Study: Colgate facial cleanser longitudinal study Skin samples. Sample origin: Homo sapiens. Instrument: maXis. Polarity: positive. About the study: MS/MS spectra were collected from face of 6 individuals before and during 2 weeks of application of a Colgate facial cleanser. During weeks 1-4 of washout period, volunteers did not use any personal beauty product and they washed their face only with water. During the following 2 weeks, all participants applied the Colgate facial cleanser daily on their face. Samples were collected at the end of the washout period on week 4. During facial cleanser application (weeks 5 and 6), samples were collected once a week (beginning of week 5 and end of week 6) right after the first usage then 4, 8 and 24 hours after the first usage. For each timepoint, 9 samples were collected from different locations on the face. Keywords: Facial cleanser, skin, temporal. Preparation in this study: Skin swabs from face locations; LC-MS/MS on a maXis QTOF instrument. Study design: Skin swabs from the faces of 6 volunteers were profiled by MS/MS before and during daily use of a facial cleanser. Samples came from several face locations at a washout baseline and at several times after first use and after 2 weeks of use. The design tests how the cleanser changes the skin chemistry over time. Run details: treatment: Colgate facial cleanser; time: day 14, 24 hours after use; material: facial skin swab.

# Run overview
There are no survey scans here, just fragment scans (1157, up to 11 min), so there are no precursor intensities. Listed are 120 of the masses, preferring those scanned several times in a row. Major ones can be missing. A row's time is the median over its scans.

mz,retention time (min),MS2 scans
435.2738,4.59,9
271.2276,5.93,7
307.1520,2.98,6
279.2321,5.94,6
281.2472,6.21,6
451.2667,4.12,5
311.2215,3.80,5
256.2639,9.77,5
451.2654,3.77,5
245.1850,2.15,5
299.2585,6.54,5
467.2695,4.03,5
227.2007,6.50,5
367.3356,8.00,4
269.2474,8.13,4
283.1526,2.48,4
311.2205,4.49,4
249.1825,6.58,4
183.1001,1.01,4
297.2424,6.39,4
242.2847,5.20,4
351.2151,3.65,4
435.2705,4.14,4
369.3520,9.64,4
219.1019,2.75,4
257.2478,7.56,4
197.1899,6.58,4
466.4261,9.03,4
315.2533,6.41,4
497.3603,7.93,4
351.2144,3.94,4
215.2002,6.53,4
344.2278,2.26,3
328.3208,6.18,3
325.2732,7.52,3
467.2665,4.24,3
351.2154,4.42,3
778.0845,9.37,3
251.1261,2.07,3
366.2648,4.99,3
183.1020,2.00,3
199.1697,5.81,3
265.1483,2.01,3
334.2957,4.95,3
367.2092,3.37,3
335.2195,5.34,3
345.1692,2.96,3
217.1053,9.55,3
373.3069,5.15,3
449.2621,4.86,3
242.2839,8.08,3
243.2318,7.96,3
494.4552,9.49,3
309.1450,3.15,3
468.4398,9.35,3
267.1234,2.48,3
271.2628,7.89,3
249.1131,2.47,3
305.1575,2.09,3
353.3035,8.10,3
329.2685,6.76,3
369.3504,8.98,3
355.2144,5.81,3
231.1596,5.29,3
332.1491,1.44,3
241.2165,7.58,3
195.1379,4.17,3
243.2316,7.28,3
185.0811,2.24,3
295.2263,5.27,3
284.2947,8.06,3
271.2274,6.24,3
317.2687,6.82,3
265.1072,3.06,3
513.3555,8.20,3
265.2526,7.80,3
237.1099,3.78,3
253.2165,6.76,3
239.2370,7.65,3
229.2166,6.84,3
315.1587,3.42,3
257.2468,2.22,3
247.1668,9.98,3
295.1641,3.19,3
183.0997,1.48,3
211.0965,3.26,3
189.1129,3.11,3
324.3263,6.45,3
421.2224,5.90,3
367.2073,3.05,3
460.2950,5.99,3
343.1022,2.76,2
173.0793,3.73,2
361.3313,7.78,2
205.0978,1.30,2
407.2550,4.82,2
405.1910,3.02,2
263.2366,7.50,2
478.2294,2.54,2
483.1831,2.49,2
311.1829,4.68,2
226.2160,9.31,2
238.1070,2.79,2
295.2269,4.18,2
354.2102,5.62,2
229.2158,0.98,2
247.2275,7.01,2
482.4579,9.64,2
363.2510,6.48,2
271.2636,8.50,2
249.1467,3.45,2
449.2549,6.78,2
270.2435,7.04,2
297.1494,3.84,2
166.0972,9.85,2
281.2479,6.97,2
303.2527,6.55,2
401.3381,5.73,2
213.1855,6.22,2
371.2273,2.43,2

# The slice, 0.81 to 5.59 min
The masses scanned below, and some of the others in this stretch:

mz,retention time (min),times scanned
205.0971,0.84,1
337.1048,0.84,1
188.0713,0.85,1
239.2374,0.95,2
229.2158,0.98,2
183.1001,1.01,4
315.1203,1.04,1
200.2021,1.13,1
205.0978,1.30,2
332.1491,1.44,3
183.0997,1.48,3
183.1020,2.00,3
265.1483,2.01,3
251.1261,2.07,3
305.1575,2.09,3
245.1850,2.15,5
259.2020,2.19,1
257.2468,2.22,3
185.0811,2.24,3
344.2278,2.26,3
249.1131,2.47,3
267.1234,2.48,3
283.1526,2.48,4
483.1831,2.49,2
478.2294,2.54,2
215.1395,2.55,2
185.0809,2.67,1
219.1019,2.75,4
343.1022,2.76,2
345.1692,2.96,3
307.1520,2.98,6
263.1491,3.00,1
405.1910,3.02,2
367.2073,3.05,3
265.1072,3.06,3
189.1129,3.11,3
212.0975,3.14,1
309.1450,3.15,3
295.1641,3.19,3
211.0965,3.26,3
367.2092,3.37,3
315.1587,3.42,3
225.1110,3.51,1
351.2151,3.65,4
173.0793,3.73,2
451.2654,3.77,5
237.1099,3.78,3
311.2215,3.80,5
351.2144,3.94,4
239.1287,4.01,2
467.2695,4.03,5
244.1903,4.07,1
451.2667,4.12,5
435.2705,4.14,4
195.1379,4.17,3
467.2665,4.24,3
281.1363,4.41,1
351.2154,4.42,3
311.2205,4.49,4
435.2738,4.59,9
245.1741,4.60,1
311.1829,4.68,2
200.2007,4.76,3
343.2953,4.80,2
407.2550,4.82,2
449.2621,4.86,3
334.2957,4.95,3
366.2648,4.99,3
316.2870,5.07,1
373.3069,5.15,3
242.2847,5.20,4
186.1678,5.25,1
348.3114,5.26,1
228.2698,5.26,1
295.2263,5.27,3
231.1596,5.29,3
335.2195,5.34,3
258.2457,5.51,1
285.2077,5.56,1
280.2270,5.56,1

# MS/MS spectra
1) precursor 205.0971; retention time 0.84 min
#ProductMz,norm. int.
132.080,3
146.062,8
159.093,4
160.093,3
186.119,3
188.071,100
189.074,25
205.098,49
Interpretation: Likely formula C11H12N2O2 ([M+H]+, ion C11H13N2O2+). A better scan would help confirm this.
Fragment ions:
159.093: C10H11N2+ (loss of CH2O2)
188.071: C11H10NO2+ (loss of NH3)
205.098: precursor
Candidates for C11H12N2O2 [M+H]+, with the chance of each:
Tryptophan, NC(Cc1c[nH]c2ccccc12)C(=O)O: 0.37
2-(1H-indol-3-ylmethylamino)acetic acid, O=C(O)CNCc1c[nH]c2ccccc12: 0.18
not listed: 0.45

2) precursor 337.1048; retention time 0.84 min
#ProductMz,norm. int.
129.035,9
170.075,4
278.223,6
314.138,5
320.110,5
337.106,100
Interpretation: Ion formula probably C18H18NaO5+. This ion alone may not settle the call.

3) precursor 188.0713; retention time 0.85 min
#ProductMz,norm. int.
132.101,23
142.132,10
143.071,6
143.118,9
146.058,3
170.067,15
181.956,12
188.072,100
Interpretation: Comes out with scan 1, and the two masses fit one molecule, C11H12N2O2, as [M+H]+ there and [M+H-NH3]+ here. So this ion is probably C11H10NO2+.

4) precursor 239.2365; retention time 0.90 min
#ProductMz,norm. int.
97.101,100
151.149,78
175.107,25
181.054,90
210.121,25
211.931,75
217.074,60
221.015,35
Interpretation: A weak lead: FOH 16:2, C16H30O, [M+H]+.

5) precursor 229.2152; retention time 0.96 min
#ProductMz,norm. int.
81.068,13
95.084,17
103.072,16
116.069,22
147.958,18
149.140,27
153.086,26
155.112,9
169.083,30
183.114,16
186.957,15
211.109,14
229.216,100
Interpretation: Ion formula probably C14H29O2+. A better scan would help confirm this.

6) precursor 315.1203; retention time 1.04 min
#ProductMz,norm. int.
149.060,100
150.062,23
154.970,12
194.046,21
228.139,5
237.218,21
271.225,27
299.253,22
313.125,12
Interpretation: Ion formula probably C18H19O5+. A better scan would help confirm this.

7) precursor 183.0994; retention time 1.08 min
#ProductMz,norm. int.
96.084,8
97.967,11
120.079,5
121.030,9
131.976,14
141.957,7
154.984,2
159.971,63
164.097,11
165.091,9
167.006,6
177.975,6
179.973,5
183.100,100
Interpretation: Likely inorganic or metal-containing ion.

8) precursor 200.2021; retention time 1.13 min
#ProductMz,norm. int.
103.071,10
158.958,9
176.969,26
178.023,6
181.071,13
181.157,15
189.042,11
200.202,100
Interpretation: Ion formula probably C12H26NO+. A better scan would help confirm this.

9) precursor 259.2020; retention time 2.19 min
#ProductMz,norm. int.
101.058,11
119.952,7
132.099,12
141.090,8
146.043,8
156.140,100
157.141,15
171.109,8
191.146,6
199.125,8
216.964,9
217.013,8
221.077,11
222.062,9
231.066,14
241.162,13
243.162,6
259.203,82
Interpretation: Likely formula C13H26N2O3 ([M+H]+, ion C13H27N2O3+). A better scan would help confirm this.
Fragment ions:
141.090: C8H13O2+
156.140: C9H18NO+
259.203: precursor

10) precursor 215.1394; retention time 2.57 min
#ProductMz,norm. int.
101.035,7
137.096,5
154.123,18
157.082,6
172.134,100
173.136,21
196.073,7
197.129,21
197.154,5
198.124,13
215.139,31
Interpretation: Likely formula C10H18N2O3 ([M+H]+, ion C10H19N2O3+).
Fragment ions:
101.035: C3H5N2O2+
137.096: C9H13O+ (loss of CH6N2O2)
154.123: C9H16NO+ (loss of CH3NO2)
172.134: C9H18NO2+ (loss of HNCO)
197.129: C10H17N2O2+ (loss of H2O)
215.139: precursor
Candidates for C10H18N2O3 [M+H]+, with the chance of each:
Dethiobiotin, CC1NC(=O)NC1CCCCCC(=O)O: 0.38
2-[1-[(carbamoylamino)methyl]cyclohexyl]acetic acid, NC(=O)NCC1(CC(=O)O)CCCCC1: 0.16
not listed: 0.46

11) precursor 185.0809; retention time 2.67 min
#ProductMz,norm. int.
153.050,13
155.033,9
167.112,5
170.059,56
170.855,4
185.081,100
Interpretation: Likely formula C9H12O4 ([M+H]+, ion C9H13O4+).
Fragment ions:
155.033: C7H7O4+ (loss of C2H6)
185.081: precursor

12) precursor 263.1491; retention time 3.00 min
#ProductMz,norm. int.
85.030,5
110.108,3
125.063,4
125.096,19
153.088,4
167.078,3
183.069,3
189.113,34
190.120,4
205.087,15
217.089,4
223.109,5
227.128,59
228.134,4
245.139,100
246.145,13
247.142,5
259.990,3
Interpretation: Likely formula C12H22O6 ([M+H]+, ion C12H23O6+).
Fragment ions:
125.096: C8H13O+
189.113: C9H17O4+ (loss of C3H6O2)
227.128: C12H19O4+ (loss of 2 H2O)
245.139: C12H21O5+ (loss of H2O)

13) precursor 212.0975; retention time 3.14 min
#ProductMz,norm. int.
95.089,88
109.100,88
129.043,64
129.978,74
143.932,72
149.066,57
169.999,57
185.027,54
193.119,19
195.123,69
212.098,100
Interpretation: Ion formula probably C9H16NaO4+. What was isolated is the M+1 isotope of that ion.

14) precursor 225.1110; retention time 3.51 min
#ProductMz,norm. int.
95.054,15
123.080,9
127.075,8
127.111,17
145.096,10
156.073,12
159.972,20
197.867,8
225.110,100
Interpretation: Ion formula probably C10H18NaO4+. A better scan would help confirm this.

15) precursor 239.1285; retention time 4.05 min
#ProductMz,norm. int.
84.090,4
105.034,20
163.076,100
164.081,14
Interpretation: Likely formula C13H18O4 ([M+H]+, ion C13H19O4+).
Fragment ions:
105.034: C7H5O+
163.076: C10H11O2+ (loss of C3H8O2)

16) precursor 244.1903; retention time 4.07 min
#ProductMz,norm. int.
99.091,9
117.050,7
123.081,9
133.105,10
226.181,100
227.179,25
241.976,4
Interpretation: Composition C13H26NO3+; not identified further.
Fragment ions:
123.081: C8H11O+
226.181: C13H24NO2+ (loss of H2O)

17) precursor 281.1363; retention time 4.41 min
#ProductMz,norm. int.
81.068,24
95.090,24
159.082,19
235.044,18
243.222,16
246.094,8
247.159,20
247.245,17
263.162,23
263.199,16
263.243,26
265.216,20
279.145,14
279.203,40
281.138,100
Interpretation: Ion formula probably C15H21O5+. This spectrum alone may not be enough to confirm it.

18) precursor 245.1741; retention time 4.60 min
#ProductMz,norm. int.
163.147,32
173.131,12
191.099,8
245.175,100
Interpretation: [M+H]+ of C13H24O4; a weak lead is Brassylic acid, O=C(O)CCCCCCCCCCCC(=O)O or something close to it.
Fragment ions:
163.147: C12H19+
245.175: precursor
Candidates for C13H24O4 [M+H]+, with the chance of each:
Brassylic acid, O=C(O)CCCCCCCCCCCC(=O)O: 0.48
not listed: 0.52

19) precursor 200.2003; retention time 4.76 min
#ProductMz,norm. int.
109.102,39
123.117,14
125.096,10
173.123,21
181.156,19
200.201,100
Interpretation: Composition C12H26NO+; not identified further.
Fragment ions:
109.102: C8H13+
123.117: C9H15+
200.201: precursor

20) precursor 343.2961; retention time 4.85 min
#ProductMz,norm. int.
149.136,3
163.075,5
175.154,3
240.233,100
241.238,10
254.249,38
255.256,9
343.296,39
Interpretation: Composition C19H39N2O3+; not identified further.
Fragment ions:
163.075: C10H11O2+
240.233: C15H30NO+
254.249: C16H32NO+ (loss of C3H7NO2)
343.296: precursor

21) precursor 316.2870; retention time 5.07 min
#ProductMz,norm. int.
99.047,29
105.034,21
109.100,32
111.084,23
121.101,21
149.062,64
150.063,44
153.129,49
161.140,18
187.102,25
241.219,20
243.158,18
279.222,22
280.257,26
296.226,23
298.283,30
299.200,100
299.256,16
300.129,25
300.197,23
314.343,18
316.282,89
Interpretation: No confident formula. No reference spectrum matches.

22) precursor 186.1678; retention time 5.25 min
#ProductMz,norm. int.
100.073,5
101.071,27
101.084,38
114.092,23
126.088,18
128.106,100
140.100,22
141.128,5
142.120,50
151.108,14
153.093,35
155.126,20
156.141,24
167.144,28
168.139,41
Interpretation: Mass differences fit CH5N to 155.126. No confident formula. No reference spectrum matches.

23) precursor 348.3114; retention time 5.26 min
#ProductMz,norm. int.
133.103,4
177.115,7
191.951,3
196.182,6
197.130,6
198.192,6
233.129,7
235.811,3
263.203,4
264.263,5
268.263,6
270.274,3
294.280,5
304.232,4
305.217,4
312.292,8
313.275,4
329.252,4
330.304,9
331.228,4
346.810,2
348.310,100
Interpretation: Ion formula probably C19H42NO4+. This ion alone may not settle the call.

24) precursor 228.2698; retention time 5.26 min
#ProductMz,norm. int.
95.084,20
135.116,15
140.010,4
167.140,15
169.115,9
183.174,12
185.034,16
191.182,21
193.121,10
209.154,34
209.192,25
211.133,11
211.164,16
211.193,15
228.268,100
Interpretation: Ion formula probably C15H34N+. A better scan would help confirm this. Much of the strong signal is not assigned to this ion.

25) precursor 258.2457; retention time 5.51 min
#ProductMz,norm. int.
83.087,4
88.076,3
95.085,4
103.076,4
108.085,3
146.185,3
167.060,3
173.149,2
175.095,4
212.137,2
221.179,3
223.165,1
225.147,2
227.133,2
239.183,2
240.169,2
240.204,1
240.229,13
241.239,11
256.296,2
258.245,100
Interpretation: Fragments with one fitting formula: 83.087 C6H11+. No confident formula. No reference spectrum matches.

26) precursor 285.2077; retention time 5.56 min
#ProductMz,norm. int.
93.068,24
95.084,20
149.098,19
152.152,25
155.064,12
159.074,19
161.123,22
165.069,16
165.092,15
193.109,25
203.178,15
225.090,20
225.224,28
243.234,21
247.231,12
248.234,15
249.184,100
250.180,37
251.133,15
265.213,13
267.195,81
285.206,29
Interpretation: Ion formula probably C16H29O4+. A better scan would help confirm this.

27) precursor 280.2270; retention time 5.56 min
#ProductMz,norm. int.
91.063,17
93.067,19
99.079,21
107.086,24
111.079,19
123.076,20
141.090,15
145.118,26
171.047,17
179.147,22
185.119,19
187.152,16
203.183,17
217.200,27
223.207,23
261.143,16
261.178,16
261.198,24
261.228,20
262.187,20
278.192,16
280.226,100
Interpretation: Ion formula probably C17H30NO2+. Much of the strong signal is not assigned to this ion.

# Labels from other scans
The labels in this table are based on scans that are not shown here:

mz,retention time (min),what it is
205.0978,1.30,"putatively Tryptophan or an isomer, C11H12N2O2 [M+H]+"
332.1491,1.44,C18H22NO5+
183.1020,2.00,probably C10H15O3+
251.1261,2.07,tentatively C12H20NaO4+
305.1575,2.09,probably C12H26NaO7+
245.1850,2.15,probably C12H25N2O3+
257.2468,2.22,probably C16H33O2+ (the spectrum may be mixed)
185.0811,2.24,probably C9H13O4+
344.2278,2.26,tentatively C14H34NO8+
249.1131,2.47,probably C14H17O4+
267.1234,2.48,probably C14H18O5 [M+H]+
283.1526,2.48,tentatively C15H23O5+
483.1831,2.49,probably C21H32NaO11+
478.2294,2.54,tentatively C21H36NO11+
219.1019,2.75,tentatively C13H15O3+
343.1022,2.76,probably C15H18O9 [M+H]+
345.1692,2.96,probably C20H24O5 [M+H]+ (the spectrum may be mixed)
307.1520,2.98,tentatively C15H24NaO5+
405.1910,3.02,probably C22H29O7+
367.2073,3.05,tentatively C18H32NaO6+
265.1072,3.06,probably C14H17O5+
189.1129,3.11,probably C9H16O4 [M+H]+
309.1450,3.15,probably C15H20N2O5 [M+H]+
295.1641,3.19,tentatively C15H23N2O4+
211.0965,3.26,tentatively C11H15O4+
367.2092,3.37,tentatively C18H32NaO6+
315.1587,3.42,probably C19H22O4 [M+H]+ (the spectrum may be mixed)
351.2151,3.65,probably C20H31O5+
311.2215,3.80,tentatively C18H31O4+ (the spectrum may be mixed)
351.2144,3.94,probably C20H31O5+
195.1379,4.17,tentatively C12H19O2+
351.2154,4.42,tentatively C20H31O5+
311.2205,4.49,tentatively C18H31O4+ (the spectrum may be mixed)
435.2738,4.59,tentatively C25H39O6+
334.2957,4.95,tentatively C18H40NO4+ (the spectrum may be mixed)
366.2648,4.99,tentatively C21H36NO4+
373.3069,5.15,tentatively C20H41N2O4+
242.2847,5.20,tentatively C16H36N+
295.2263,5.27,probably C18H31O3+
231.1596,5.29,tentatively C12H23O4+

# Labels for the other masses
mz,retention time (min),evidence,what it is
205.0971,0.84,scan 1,probably C11H12N2O2 [M+H]+
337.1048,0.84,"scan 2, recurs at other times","tentatively C18H18NaO5+ (perhaps background, or a peak's tail)"
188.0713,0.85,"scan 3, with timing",probably [M+H-NH3]+ of the molecule that gives 205.0971 (C11H12N2O2)
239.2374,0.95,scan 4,"tentatively FOH 16:2, C16H30O [M+H]+"
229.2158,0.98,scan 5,tentatively C14H29O2+
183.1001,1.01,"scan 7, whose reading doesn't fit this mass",unlabelled
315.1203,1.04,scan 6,tentatively C18H19O5+
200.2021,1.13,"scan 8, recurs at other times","tentatively C12H26NO+ (perhaps background, or a peak's tail)"
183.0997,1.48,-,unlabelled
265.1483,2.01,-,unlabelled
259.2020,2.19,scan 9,probably C13H26N2O3 [M+H]+
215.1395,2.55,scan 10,probably C10H18N2O3 [M+H]+
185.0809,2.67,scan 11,probably C9H12O4 [M+H]+
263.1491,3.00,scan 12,probably C12H22O6 [M+H]+
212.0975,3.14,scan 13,perhaps an isotope peak of C9H16NaO4+
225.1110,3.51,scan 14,tentatively C10H18NaO4+
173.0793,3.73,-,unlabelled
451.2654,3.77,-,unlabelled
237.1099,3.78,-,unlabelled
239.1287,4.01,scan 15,probably C13H18O4 [M+H]+
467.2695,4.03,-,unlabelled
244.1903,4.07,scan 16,C13H26NO3+
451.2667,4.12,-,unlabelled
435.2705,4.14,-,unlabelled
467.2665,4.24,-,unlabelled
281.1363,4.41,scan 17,tentatively C15H21O5+
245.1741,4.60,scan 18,"tentatively Brassylic acid or an isomer, C13H24O4 [M+H]+, usually a lab contaminant"
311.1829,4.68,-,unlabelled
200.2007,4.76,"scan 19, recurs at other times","C12H26NO+ (perhaps background, or a peak's tail)"
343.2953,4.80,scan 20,C19H39N2O3+
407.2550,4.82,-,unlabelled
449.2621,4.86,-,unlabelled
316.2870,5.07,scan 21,unlabelled
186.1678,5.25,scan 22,unlabelled
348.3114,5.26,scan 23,tentatively C19H42NO4+
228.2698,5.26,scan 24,tentatively C15H34N+ (the spectrum may be mixed)
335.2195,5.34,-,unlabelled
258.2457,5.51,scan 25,unlabelled
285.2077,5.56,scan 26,tentatively C16H29O4+
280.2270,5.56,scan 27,tentatively C17H30NO2+ (the spectrum may be mixed)

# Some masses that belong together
- At 0.84 min, 2 masses probably come from one molecule, C11H12N2O2: 205.0971 [M+H]+ and 188.0713 [M+H-NH3]+.